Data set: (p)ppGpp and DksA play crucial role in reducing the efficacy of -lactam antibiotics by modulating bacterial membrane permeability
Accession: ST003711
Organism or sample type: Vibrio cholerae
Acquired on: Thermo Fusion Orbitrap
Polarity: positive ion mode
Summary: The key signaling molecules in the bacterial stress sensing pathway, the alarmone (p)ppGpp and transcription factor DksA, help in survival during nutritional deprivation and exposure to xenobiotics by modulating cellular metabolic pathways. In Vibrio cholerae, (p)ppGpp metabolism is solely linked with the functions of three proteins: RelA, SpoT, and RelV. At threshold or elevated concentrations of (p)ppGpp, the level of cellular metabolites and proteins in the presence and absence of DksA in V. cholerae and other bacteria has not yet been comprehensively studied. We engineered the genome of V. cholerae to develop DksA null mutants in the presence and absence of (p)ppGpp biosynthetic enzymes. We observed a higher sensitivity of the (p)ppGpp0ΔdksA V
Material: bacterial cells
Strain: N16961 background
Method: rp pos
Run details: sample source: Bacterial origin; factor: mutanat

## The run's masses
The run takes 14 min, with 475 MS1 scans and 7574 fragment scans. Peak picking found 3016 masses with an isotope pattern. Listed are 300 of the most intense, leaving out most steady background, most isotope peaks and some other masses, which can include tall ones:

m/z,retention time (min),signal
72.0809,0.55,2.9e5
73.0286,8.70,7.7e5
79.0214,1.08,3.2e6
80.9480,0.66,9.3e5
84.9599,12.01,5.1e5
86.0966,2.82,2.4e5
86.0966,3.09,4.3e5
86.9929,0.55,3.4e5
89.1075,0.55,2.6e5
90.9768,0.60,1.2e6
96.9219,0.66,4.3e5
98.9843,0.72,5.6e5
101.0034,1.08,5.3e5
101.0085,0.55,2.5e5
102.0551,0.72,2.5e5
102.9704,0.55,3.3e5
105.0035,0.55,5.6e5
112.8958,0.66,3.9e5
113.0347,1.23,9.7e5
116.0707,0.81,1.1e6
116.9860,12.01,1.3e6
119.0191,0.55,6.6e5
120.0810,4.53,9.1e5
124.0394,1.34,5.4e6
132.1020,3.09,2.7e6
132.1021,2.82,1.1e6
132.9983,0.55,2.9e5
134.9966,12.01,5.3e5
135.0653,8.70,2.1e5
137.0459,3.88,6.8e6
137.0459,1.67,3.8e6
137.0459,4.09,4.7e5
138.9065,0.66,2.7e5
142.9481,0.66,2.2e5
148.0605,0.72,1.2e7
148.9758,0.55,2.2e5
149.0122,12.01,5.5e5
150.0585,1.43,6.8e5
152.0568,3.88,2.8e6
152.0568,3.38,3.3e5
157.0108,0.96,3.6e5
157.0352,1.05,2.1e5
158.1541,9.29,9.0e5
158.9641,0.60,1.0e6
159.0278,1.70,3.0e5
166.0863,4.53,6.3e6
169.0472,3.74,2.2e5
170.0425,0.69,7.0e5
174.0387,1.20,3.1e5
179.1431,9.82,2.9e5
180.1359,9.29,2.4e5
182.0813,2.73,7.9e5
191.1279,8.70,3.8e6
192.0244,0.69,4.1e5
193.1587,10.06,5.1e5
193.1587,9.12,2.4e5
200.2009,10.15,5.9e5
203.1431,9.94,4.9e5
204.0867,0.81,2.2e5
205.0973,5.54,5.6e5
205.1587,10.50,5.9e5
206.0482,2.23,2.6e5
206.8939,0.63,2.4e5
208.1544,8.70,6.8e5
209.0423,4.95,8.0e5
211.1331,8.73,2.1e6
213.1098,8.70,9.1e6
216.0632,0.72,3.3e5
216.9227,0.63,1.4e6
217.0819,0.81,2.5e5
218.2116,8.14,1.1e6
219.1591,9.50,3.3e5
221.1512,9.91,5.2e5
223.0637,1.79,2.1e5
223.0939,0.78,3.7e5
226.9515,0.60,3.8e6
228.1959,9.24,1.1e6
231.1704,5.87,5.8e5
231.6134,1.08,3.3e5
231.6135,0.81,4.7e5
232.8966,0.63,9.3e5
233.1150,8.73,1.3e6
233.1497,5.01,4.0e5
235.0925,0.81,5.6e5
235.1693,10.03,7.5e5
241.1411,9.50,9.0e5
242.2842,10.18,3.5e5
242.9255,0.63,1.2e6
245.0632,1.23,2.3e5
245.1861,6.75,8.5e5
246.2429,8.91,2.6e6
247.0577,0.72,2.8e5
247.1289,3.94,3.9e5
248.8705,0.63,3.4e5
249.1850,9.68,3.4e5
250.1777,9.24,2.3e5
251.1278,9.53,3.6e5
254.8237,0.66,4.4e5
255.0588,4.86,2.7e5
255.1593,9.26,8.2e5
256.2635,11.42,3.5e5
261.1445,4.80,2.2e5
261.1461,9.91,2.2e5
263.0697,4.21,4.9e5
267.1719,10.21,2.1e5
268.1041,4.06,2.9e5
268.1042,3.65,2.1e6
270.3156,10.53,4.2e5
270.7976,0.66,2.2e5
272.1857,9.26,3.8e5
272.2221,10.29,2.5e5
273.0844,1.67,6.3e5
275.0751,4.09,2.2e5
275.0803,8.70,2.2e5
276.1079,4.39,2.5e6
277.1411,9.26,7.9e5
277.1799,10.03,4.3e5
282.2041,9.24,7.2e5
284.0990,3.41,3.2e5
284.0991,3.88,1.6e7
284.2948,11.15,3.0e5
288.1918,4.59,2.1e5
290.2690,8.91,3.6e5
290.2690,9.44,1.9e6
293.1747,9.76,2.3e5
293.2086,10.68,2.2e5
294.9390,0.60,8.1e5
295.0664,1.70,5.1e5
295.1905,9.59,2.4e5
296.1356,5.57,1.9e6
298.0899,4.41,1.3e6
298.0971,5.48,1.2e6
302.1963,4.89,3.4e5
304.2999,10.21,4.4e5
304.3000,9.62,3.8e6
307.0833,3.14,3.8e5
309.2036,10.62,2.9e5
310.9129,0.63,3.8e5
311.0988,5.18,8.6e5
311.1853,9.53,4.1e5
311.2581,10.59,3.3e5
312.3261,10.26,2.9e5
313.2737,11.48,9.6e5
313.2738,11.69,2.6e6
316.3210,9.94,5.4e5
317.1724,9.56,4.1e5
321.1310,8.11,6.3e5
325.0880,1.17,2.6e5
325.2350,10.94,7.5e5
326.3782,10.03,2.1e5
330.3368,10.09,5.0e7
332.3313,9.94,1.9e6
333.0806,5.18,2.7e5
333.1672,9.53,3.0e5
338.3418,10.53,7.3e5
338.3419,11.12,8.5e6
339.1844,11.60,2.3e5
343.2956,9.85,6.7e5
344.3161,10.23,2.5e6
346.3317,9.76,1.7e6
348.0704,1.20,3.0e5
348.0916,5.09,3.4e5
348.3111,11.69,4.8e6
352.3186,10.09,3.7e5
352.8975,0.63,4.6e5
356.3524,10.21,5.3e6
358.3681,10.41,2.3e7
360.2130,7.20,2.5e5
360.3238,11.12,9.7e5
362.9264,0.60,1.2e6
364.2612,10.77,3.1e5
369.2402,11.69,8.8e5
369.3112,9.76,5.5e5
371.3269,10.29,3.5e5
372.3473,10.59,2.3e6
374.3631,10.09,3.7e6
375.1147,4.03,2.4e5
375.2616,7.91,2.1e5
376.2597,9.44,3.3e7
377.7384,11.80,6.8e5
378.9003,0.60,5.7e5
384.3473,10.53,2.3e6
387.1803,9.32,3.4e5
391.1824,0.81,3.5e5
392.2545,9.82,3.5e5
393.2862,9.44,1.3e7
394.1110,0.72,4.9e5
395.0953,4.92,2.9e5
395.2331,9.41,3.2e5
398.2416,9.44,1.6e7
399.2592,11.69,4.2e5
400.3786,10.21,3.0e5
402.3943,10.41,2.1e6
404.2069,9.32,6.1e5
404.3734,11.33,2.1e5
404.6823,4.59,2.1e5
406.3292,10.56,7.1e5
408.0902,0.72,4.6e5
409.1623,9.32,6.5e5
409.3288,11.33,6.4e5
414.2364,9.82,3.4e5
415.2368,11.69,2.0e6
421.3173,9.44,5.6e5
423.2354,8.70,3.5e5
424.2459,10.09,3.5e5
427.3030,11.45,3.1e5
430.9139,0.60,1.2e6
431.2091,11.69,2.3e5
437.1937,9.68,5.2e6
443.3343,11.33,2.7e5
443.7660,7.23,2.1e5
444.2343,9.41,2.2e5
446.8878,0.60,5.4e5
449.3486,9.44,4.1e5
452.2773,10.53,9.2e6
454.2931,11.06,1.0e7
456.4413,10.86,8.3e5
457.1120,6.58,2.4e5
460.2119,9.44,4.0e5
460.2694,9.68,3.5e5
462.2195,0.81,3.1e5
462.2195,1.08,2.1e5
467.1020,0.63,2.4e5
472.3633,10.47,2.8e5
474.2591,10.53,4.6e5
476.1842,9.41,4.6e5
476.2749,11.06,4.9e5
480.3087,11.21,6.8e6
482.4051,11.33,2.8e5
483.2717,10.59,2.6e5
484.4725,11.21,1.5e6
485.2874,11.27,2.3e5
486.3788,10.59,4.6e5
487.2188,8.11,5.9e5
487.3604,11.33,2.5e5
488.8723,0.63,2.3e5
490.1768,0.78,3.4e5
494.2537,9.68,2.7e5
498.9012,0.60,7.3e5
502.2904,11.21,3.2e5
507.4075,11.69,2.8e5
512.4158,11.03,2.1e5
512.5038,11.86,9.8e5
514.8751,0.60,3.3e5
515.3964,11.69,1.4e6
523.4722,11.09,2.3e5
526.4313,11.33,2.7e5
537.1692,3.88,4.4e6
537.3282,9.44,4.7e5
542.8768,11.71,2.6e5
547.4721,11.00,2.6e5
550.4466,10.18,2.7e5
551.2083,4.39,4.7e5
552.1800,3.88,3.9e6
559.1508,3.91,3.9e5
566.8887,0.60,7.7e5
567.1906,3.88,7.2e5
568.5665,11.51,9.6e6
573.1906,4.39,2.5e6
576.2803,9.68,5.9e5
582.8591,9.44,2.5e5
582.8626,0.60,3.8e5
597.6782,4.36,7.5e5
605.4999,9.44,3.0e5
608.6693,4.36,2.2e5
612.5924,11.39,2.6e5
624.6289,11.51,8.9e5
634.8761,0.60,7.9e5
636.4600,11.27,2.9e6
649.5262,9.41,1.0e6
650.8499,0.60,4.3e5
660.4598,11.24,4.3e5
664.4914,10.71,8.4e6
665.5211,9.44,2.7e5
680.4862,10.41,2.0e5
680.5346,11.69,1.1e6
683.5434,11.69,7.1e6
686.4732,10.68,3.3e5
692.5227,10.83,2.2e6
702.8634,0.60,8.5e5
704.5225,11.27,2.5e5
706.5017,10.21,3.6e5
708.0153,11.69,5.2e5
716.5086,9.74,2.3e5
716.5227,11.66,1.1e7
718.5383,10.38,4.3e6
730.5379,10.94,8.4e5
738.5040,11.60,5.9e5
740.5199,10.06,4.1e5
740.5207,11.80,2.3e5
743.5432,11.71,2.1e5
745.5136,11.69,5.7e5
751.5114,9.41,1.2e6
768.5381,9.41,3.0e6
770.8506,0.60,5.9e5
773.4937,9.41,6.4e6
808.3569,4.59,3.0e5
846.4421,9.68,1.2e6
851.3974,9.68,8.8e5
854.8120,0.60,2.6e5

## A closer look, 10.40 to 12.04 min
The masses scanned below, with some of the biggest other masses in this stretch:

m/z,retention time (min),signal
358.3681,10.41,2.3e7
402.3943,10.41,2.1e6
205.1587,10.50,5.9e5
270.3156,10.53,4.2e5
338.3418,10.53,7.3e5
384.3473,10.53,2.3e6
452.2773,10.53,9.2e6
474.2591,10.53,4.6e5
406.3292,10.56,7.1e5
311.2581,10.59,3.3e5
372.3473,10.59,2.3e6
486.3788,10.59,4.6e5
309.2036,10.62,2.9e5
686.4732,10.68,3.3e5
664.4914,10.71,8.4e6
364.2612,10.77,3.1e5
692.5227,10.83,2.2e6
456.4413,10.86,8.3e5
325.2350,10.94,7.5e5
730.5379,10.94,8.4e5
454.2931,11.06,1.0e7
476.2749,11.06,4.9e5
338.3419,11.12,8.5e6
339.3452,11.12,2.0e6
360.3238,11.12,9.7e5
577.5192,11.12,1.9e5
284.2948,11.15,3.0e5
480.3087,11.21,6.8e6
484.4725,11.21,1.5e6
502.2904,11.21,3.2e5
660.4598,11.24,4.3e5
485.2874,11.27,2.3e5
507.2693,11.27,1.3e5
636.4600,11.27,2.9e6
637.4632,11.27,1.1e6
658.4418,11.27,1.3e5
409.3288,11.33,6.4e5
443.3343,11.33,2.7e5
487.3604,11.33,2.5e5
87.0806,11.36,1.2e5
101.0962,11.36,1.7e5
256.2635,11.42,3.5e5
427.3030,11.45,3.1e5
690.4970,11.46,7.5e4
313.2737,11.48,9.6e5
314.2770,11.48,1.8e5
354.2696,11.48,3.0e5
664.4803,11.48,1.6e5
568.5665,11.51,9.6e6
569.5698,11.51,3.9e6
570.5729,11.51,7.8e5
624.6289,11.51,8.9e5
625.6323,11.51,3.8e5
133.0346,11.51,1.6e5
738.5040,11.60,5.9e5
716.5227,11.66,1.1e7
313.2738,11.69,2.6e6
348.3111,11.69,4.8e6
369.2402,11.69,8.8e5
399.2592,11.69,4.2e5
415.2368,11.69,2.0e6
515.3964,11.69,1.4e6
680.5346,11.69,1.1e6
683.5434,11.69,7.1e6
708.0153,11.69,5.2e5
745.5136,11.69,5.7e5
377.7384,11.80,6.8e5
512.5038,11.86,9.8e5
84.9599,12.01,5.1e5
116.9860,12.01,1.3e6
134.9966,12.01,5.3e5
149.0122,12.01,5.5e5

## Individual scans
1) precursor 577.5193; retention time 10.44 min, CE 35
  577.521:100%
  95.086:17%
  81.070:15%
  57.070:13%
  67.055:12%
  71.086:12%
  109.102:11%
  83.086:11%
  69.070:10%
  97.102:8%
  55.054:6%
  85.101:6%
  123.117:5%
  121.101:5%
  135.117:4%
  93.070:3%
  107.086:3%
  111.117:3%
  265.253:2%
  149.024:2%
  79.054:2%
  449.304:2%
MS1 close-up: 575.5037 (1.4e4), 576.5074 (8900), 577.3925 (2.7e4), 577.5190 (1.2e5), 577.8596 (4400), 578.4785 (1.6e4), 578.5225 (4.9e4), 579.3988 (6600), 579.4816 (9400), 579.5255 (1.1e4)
Tentative composition C37H69O4+. Estimated probability 0.88.
Peaks:
  577.521 C37H69O4+ (precursor)
  265.253 C18H33O+
  135.117 C10H15+
  123.117 C9H15+
  121.101 C9H13+
  111.117 C8H15+
  109.102 C8H13+
  107.086 C8H11+
  97.102 C7H13+
  95.086 C7H11+
  93.070 C7H9+
  85.101 C6H13+
  83.086 C6H11+
  81.070 C6H9+
  79.054 C6H7+
  71.086 C5H11+
  69.070 C5H9+
  67.055 C5H7+
  57.070 C4H9+
  55.054 C4H7+

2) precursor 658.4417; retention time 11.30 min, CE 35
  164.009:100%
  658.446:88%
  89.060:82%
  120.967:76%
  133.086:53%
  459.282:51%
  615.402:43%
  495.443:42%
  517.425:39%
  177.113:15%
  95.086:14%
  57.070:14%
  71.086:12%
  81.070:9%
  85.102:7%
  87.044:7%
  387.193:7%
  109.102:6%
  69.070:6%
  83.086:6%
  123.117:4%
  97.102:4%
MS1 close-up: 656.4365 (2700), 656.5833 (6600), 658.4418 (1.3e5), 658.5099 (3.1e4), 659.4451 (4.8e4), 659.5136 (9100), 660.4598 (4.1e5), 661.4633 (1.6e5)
C33H66NNaO8P+; most likely C33H66NO8P as [M+Na]+. No structure assigned. Estimated probability 0.91. Likely class: Glycerophospholipids.
Peaks:
  658.446 C33H66NNaO8P+ (precursor)
  615.402 C31H61NaO8P+
  517.425 C31H58NaO4+
  495.443 C31H59O4+
  387.193 C17H33NaO6P+
  164.009 C2H8NNaO4P+
  123.117 C9H15+
  109.102 C8H13+
  97.102 C7H13+
  95.086 C7H11+
  87.044 C4H7O2+
  85.102 C6H13+
  83.086 C6H11+
  81.070 C6H9+
  71.086 C5H11+
  69.070 C5H9+
  57.070 C4H9+

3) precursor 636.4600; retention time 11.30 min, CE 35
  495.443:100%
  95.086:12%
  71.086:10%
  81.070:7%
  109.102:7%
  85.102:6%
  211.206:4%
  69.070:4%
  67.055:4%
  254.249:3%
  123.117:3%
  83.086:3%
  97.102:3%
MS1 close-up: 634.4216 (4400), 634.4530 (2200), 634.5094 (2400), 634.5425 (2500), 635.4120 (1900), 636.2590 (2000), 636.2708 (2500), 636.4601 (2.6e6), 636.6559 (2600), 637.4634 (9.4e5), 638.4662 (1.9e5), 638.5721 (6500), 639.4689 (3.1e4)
Elutes with scan 2, and the two masses fit one molecule, C33H66NO8P, as [M+Na]+ there and [M+H]+ here. Level 3: PE 28:0 | C33H66NO8P | [M+H]+.
Peaks:
  495.443 C31H59O4+
  109.102 C8H13+
  95.086 C7H11+
  85.102 C6H13+
  81.070 C6H9+
  71.086 C5H11+

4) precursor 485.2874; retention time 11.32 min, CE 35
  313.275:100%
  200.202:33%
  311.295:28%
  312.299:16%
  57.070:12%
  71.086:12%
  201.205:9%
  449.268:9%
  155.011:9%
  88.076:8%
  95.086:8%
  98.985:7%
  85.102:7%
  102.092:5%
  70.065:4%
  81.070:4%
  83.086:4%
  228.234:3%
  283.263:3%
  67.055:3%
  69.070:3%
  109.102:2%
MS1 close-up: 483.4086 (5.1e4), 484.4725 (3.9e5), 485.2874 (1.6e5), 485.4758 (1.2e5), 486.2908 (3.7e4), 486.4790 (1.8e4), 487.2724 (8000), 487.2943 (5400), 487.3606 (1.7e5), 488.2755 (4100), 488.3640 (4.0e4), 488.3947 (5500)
Likely the lipid LPG 16:0 (C22H45O9P, [M+H]+). Estimated probability 0.84.
Peaks:
  449.268 C22H42O7P+
  313.275 C19H37O3+
  311.295 C20H39O2+
  155.011 C3H8O5P+
  98.985 H4O4P+
  95.086 C7H11+
  85.102 C6H13+
  81.070 C6H9+
  71.086 C5H11+
  57.070 C4H9+

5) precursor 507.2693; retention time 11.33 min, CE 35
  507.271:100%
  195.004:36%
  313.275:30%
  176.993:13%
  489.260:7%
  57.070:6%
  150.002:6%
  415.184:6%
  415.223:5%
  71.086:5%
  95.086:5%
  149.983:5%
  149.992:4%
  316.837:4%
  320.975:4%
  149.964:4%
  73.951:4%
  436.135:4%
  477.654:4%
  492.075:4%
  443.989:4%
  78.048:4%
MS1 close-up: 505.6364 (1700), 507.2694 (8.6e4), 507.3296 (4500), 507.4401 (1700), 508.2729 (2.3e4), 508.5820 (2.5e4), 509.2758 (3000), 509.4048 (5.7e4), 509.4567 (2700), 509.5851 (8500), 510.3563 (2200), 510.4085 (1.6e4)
Appears at about the same time as scan 4, and together they fit one molecule, C22H45O9P, as [M+H]+ there and [M+Na]+ here. Tentatively the lipid LPG 16:0 (C22H45O9P, [M+Na]+). Estimated probability 0.58.
Peaks:
  507.271 C22H45NaO9P+ (precursor)
  489.260 C22H43NaO8P+
  415.223 C19H37NaO6P+
  313.275 C19H37O3+
  195.004 C3H9NaO6P+
  176.993 C3H7NaO5P+
  95.086 C7H11+
  71.086 C5H11+
  57.070 C4H9+

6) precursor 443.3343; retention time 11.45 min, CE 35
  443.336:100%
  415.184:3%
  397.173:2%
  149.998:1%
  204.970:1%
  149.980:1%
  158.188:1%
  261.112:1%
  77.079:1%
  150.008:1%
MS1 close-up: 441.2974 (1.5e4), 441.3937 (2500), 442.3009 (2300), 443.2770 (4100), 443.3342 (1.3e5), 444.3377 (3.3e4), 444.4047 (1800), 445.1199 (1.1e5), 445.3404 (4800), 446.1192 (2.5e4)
The ion is C23H48NaO6+. This ion alone may not settle the call.

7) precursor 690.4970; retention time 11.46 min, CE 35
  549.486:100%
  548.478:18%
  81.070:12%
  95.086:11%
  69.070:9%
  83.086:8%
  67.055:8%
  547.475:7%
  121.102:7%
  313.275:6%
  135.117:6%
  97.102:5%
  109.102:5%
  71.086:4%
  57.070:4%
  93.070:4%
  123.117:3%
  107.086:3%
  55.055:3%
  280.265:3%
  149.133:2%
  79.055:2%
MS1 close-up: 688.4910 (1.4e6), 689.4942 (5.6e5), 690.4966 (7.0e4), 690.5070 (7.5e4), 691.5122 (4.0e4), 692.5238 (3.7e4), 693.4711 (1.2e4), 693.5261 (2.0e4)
Fragments with one fitting formula: 135.117 C10H15+, 121.102 C9H13+, 109.102 C8H13+, 97.102 C7H13+, 95.086 C7H11+, 83.086 C6H11+, 81.070 C6H9+, 69.070 C5H9+, 67.055 C5H7+. The spectrum may be mixed.

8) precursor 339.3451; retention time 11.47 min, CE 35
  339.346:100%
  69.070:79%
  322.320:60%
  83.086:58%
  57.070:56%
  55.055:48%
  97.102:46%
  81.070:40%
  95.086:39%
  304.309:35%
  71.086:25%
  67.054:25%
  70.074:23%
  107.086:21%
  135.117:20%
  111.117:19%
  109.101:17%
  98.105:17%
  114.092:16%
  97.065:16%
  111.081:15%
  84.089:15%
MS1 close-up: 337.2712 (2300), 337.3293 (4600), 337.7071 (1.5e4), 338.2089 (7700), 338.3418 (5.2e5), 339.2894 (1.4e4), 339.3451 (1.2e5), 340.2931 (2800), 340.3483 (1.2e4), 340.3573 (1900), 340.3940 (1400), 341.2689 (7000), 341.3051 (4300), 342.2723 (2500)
Tentatively the lipid FA 22:1 amide (C22H43NO, [M+H]+). The selected precursor is its M+1 isotope peak. Estimated probability 0.91.

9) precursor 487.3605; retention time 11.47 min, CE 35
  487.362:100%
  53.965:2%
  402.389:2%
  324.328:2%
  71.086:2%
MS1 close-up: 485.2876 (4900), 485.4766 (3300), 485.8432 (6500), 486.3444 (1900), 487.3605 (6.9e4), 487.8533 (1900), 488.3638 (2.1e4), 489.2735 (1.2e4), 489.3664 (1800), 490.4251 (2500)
Tentative composition C25H52NaO7+. This ion alone may not settle the call.

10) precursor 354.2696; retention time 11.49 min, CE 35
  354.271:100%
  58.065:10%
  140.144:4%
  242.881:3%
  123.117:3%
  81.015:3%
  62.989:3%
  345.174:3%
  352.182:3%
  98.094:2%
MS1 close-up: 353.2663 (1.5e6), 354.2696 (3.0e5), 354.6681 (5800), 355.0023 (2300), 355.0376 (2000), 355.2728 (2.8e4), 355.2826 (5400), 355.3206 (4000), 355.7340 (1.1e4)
Fragments with one fitting formula: 140.144 C9H18N+, 123.117 C9H15+, 58.065 C3H8N+.

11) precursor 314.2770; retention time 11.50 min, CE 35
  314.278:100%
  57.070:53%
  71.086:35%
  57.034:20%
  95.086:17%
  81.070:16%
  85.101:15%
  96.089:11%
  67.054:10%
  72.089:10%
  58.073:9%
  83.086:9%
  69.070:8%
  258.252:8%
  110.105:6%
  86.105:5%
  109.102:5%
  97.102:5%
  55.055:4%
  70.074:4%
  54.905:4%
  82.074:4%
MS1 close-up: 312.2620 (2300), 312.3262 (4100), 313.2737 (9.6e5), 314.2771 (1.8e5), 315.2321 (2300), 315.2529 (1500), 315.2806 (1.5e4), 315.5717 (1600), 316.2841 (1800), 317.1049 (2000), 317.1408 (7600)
The ion is C19H37O3+. The selected precursor is its M+1 isotope peak. Estimated probability 0.93.

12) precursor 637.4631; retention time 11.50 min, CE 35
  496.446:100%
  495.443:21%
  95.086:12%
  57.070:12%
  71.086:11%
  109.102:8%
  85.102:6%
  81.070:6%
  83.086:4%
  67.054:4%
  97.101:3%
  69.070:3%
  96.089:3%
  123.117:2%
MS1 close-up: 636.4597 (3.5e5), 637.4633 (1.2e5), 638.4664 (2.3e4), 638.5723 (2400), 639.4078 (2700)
The ion is C33H67NO8P+. The selected precursor is its M+1 isotope peak.

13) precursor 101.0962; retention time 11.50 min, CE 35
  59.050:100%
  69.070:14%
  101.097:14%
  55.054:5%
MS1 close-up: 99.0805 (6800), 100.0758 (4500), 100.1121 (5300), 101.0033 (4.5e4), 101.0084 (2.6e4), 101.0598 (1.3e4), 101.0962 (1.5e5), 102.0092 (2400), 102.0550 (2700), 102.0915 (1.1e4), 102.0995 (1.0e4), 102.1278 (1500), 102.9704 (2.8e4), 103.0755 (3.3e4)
C6H13O+; most likely C6H12O as [M+H]+. No structure assigned. Estimated probability 0.86.
Peaks:
  101.097 C6H13O+ (precursor)
  69.070 C5H9+
  59.050 C3H7O+
  55.054 C4H7+

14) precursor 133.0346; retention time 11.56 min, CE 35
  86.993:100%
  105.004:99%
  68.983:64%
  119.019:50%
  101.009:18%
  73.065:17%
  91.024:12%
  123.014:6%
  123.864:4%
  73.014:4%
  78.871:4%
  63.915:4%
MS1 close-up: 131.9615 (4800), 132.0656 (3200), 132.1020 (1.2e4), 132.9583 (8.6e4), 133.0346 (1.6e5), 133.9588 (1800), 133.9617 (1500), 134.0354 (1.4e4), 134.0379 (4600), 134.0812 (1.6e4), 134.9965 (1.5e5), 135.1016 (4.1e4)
Probably not a sample metabolite as such: magnesium adduct ion, MgC3H9O4+. Estimated probability 0.97.

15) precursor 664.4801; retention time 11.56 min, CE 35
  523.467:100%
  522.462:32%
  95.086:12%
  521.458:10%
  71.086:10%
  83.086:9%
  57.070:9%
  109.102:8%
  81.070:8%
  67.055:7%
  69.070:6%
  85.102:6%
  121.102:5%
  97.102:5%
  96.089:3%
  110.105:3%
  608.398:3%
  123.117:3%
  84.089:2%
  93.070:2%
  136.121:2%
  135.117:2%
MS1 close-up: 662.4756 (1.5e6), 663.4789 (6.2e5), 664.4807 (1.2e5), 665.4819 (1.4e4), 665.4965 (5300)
Fragments with one fitting formula: 109.102 C8H13+, 95.086 C7H11+, 85.102 C6H13+, 83.086 C6H11+, 81.070 C6H9+, 71.086 C5H11+, 69.070 C5H9+, 67.055 C5H7+, 57.070 C4H9+.

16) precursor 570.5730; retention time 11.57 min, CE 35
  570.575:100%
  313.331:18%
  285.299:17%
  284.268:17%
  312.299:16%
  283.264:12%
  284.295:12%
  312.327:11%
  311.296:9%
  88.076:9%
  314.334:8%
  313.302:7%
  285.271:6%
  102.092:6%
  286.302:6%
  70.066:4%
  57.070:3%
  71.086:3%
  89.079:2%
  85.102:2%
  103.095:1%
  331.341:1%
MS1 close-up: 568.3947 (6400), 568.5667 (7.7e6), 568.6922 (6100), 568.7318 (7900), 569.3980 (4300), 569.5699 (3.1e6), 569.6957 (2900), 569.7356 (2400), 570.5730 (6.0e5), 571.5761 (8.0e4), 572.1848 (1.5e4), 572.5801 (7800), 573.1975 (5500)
Tentative composition C36H74NO3+. The selected precursor is its M+2 isotope peak.

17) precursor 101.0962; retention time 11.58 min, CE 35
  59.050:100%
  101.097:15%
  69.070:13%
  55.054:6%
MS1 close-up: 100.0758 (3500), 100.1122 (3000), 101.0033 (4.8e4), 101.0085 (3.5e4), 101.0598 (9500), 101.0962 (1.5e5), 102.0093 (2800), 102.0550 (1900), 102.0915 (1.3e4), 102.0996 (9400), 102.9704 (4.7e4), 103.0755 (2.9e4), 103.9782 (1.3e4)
C6H13O+; most likely C6H12O as [M+H]+. No structure assigned. Estimated probability 0.86.
Peaks:
  101.097 C6H13O+ (precursor)
  69.070 C5H9+
  59.050 C3H7O+
  55.054 C4H7+

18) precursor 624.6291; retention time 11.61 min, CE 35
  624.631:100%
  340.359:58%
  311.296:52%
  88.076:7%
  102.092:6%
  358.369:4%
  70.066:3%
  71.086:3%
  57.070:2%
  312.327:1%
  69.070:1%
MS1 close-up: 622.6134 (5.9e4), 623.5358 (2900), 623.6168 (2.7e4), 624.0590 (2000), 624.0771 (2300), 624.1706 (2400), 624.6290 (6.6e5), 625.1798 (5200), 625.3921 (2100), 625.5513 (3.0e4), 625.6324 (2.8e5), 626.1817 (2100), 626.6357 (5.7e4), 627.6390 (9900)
[M+H]+ of C40H81NO3; a weak lead is 2-[2-hydroxyethyl(octadecyl)amino]ethyl octadecanoate, CCCCCCCCCCCCCCCCCCN(CCO)CCOC(=O)CCCCCCCCCCCCCCCCC or something close to it. Estimated probability 0.69.
Peaks:
  624.631 C40H82NO3+ (precursor)
  358.369 C22H48NO2+
  340.359 C22H46NO+
  311.296 C20H39O2+
  102.092 C5H12NO+
  88.076 C4H10NO+
  71.086 C5H11+
  70.066 C4H8N+
  57.070 C4H9+

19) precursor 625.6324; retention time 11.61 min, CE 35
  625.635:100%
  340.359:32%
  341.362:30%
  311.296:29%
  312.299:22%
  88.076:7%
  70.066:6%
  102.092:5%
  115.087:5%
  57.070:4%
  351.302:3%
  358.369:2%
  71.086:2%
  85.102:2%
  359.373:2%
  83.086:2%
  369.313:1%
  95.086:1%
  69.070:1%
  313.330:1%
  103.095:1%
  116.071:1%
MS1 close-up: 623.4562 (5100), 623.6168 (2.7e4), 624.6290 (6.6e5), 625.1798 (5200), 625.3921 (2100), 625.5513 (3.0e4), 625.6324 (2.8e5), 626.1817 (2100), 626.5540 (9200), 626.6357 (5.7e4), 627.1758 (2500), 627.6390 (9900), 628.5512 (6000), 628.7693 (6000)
[M+H]+ of C40H81NO3; a weak lead is 2-[2-hydroxyethyl(octadecyl)amino]ethyl octadecanoate, CCCCCCCCCCCCCCCCCCN(CCO)CCOC(=O)CCCCCCCCCCCCCCCCC or something close to it. The selected precursor is its M+1 isotope peak. Estimated probability 0.65.

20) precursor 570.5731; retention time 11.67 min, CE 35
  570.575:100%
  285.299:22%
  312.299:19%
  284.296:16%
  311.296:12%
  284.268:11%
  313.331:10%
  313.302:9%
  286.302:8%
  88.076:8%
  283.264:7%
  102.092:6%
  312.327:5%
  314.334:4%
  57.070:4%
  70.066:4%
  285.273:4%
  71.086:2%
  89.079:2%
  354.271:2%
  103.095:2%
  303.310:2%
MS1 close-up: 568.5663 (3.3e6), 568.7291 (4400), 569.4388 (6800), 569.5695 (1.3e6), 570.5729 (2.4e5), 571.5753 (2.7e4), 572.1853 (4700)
Tentative composition C36H74NO3+. The selected precursor is its M+2 isotope peak.

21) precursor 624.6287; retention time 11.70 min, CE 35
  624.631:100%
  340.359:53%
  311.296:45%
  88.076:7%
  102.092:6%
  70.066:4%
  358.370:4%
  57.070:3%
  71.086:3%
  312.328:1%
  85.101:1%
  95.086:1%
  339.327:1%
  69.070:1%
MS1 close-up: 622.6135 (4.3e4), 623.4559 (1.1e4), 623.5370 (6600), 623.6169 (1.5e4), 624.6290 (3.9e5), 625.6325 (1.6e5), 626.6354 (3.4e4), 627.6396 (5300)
[M+H]+ of C40H81NO3; a weak lead is 2-[2-hydroxyethyl(octadecyl)amino]ethyl octadecanoate, CCCCCCCCCCCCCCCCCCN(CCO)CCOC(=O)CCCCCCCCCCCCCCCCC or something close to it. Estimated probability 0.69.
Peaks:
  624.631 C40H82NO3+ (precursor)
  358.370 C22H48NO2+
  340.359 C22H46NO+
  311.296 C20H39O2+
  102.092 C5H12NO+
  88.076 C4H10NO+
  71.086 C5H11+
  70.066 C4H8N+
  57.070 C4H9+

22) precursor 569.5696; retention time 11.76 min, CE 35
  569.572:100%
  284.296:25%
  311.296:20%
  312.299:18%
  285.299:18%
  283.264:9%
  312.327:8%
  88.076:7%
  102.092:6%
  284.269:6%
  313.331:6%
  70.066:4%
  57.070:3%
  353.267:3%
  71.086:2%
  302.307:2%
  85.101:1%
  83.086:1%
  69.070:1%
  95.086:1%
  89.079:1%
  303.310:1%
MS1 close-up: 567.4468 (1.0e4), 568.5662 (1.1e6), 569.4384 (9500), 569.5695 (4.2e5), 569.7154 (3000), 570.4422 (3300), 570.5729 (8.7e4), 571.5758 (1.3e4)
The ion is C36H74NO3+. The selected precursor is its M+1 isotope peak. Estimated probability 0.97.

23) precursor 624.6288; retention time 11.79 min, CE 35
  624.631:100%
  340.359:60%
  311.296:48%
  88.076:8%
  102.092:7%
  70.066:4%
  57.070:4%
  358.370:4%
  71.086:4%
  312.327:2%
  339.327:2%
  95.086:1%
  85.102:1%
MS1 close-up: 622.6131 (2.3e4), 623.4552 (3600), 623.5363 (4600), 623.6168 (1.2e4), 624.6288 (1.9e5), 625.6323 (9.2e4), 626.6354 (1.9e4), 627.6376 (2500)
[M+H]+ of C40H81NO3; a weak lead is 2-[2-hydroxyethyl(octadecyl)amino]ethyl octadecanoate, CCCCCCCCCCCCCCCCCCN(CCO)CCOC(=O)CCCCCCCCCCCCCCCCC or something close to it. Estimated probability 0.69.
Peaks:
  624.631 C40H82NO3+ (precursor)
  358.370 C22H48NO2+
  340.359 C22H46NO+
  311.296 C20H39O2+
  102.092 C5H12NO+
  88.076 C4H10NO+
  71.086 C5H11+
  70.066 C4H8N+
  57.070 C4H9+

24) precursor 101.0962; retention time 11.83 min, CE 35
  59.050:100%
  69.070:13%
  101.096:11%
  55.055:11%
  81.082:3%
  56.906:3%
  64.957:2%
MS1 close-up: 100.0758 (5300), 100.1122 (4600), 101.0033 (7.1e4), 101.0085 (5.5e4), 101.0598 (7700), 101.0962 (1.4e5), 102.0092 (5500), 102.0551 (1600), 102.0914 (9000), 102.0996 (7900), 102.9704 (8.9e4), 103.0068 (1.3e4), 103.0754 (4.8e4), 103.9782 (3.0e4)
C6H13O+; most likely C6H12O as [M+H]+. No structure assigned. Estimated probability 0.86. Likely class: Organooxygen compounds.
Peaks:
  101.096 C6H13O+ (precursor)
  69.070 C5H9+
  59.050 C3H7O+
  55.055 C4H7+

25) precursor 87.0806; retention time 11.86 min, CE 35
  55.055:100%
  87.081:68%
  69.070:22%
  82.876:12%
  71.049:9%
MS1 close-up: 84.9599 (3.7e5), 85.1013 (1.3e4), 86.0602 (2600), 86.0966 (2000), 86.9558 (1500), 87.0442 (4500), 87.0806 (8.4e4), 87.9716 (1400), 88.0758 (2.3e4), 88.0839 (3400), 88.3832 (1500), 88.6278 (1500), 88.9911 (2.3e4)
C5H11O+; most likely C5H10O as [M+H]+. No structure assigned. Estimated probability 0.82. Likely class: Organooxygen compounds.
Structure candidates for C5H10O [M+H]+, most likely first:
  2-Pentanone, CCCC(C)=O: 0.34
  3-Pentanone, CCC(=O)CC: 0.11
  Methyl isopropyl ketone, CC(=O)C(C)C: 0.06
  other: 0.49
Peaks:
  87.081 C5H11O+ (precursor)
  71.049 C4H7O+
  69.070 C5H9+
  55.055 C4H7+

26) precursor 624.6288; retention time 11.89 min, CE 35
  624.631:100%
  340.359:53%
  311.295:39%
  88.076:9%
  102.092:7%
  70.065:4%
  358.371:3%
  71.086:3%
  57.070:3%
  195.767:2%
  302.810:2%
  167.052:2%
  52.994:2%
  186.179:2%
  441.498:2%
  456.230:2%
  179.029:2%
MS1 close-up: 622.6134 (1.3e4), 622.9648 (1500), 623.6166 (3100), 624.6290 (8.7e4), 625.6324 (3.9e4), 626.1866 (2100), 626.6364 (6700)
[M+H]+ of C40H81NO3; a weak lead is 2-[2-hydroxyethyl(octadecyl)amino]ethyl octadecanoate, CCCCCCCCCCCCCCCCCCN(CCO)CCOC(=O)CCCCCCCCCCCCCCCCC or something close to it. Estimated probability 0.68. Likely class: Fatty Acyls.
Peaks:
  624.631 C40H82NO3+ (precursor)
  340.359 C22H46NO+
  311.295 C20H39O2+
  102.092 C5H12NO+
  88.076 C4H10NO+
  71.086 C5H11+
  70.065 C4H8N+
  57.070 C4H9+

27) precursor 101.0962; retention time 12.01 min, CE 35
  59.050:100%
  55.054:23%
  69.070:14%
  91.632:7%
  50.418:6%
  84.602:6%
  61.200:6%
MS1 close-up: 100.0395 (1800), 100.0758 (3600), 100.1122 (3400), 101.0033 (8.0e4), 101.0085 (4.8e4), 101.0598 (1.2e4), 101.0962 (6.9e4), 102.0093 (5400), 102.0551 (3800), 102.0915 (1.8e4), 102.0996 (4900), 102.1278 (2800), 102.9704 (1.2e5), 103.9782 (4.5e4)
C6H13O+; most likely C6H12O as [M+H]+. No structure assigned. Estimated probability 0.86. The spectrum may be mixed.
Peaks:
  69.070 C5H9+
  59.050 C3H7O+
  55.054 C4H7+

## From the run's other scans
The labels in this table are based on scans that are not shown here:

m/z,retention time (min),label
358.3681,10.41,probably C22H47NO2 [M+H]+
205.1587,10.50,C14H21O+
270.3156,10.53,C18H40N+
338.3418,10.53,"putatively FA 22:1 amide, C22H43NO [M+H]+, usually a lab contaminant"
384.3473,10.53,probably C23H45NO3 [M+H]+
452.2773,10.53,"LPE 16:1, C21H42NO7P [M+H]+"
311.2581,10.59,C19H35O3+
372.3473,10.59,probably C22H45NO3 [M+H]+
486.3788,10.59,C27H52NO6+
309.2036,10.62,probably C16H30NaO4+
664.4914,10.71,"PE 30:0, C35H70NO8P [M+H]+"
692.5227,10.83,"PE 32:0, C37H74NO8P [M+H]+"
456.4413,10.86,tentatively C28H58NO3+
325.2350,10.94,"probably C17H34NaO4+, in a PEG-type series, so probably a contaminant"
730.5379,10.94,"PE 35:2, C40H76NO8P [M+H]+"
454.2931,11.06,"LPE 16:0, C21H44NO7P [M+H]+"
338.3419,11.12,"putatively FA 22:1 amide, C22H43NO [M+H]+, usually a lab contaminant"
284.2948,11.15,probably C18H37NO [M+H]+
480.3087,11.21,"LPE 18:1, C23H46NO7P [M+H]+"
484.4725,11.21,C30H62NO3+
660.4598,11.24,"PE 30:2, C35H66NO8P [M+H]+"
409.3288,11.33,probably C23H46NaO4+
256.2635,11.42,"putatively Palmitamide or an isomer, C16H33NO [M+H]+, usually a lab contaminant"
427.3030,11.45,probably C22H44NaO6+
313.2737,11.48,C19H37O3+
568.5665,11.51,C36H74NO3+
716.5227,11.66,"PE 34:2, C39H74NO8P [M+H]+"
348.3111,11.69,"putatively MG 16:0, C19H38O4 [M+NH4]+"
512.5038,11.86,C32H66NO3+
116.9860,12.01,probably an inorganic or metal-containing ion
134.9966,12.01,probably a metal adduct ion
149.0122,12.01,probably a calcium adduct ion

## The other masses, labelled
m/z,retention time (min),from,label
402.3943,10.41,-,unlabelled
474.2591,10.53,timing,probably [M+Na]+ of the molecule that gives 452.2773 (LPE 16:1)
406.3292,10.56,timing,probably [M+Na]+ of the molecule that gives 384.3473 (C23H45NO3)
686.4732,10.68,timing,probably [M+Na]+ of the molecule that gives 664.4914 (PE 30:0)
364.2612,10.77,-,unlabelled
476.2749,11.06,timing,probably [M+Na]+ of the molecule that gives 454.2931 (LPE 16:0)
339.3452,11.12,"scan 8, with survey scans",probably an isotope peak of 338.3419
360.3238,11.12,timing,"probably [M+Na]+ of the molecule that gives 338.3419 (putatively FA 22:1 amide), usually a lab contaminant"
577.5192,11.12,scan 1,tentatively C37H69O4+
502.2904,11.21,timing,probably [M+Na]+ of the molecule that gives 480.3087 (LPE 18:1)
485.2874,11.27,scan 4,"likely LPG 16:0, C22H45O9P [M+H]+"
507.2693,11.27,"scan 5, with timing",probably [M+Na]+ of the molecule that gives 485.2874 (likely LPG 16:0)
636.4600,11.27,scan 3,"PE 28:0, C33H66NO8P [M+H]+"
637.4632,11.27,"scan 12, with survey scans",probably an isotope peak of 636.4600
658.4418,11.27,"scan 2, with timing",probably [M+Na]+ of the molecule that gives 636.4600 (PE 28:0)
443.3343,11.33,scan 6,"probably C23H48NaO6+, in a PEG-type series, so probably a contaminant"
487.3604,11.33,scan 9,"tentatively C25H52NaO7+, in a PEG-type series, so probably a contaminant"
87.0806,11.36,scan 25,probably C5H10O [M+H]+
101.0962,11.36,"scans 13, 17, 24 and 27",probably C6H12O [M+H]+
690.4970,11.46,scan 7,unlabelled
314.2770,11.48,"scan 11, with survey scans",probably an isotope peak of 313.2737
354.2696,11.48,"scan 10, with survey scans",probably an isotope peak of 353.2662
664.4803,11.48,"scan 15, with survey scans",probably an isotope peak of 662.4755
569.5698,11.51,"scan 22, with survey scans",probably an isotope peak of 568.5665
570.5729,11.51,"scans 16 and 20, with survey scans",probably an isotope peak of 568.5665
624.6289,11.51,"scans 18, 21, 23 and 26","tentatively 2-[2-hydroxyethyl(octadecyl)amino]ethyl octadecanoate or an isomer, C40H81NO3 [M+H]+, usually a lab contaminant"
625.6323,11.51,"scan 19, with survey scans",probably an isotope peak of 624.6289
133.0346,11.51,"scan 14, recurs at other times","probably a magnesium adduct ion (perhaps background, or a peak's tail)"
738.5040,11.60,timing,probably [M+Na]+ of the molecule that gives 716.5227 (PE 34:2)
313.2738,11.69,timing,probably [M+H-H2O]+ of the molecule that gives 348.3111 (putatively MG 16:0)
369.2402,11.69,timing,probably [M+K]+ of the molecule that gives 348.3111 (putatively MG 16:0)
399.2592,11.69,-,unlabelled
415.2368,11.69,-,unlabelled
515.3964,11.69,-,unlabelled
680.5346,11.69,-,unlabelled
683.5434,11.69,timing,probably [2M+Na]+ of the molecule that gives 348.3111 (putatively MG 16:0)
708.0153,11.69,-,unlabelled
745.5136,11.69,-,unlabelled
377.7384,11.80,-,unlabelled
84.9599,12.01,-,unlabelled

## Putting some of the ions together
- At 10.53 min, 2 masses probably come from one molecule, LPE 16:1 (C21H42NO7P): 452.2773 [M+H]+ and 474.2591 [M+Na]+.
- At 10.53 min, 2 masses probably come from one molecule, C23H45NO3: 384.3473 [M+H]+ and 406.3292 [M+Na]+.
- At 10.71 min, 2 masses probably come from one molecule, PE 30:0 (C35H70NO8P): 664.4914 [M+H]+ and 686.4732 [M+Na]+.
- At 11.06 min, 2 masses probably come from one molecule, LPE 16:0 (C21H44NO7P): 454.2931 [M+H]+ and 476.2749 [M+Na]+.
- At 11.12 min, 2 masses probably come from one molecule, putatively FA 22:1 amide (C22H43NO), usually a lab contaminant: 338.3419 [M+H]+ and 360.3238 [M+Na]+.
- At 11.21 min, 2 masses probably come from one molecule, LPE 18:1 (C23H46NO7P): 480.3087 [M+H]+ and 502.2904 [M+Na]+.
- At 11.27 min, 2 masses probably come from one molecule, PE 28:0 (C33H66NO8P): 636.4600 [M+H]+ and 658.4418 [M+Na]+.
- At 11.27 min, 2 masses probably come from one molecule, likely LPG 16:0 (C22H45O9P): 485.2874 [M+H]+ and 507.2693 [M+Na]+.
- At 11.66 min, 2 masses probably come from one molecule, PE 34:2 (C39H74NO8P): 716.5227 [M+H]+ and 738.5040 [M+Na]+.
- At 11.69 min, 4 masses probably come from one molecule, putatively MG 16:0 (C19H38O4): 348.3111 [M+NH4]+, 369.2402 [M+K]+, 313.2738 [M+H-H2O]+ and 683.5434 [2M+Na]+.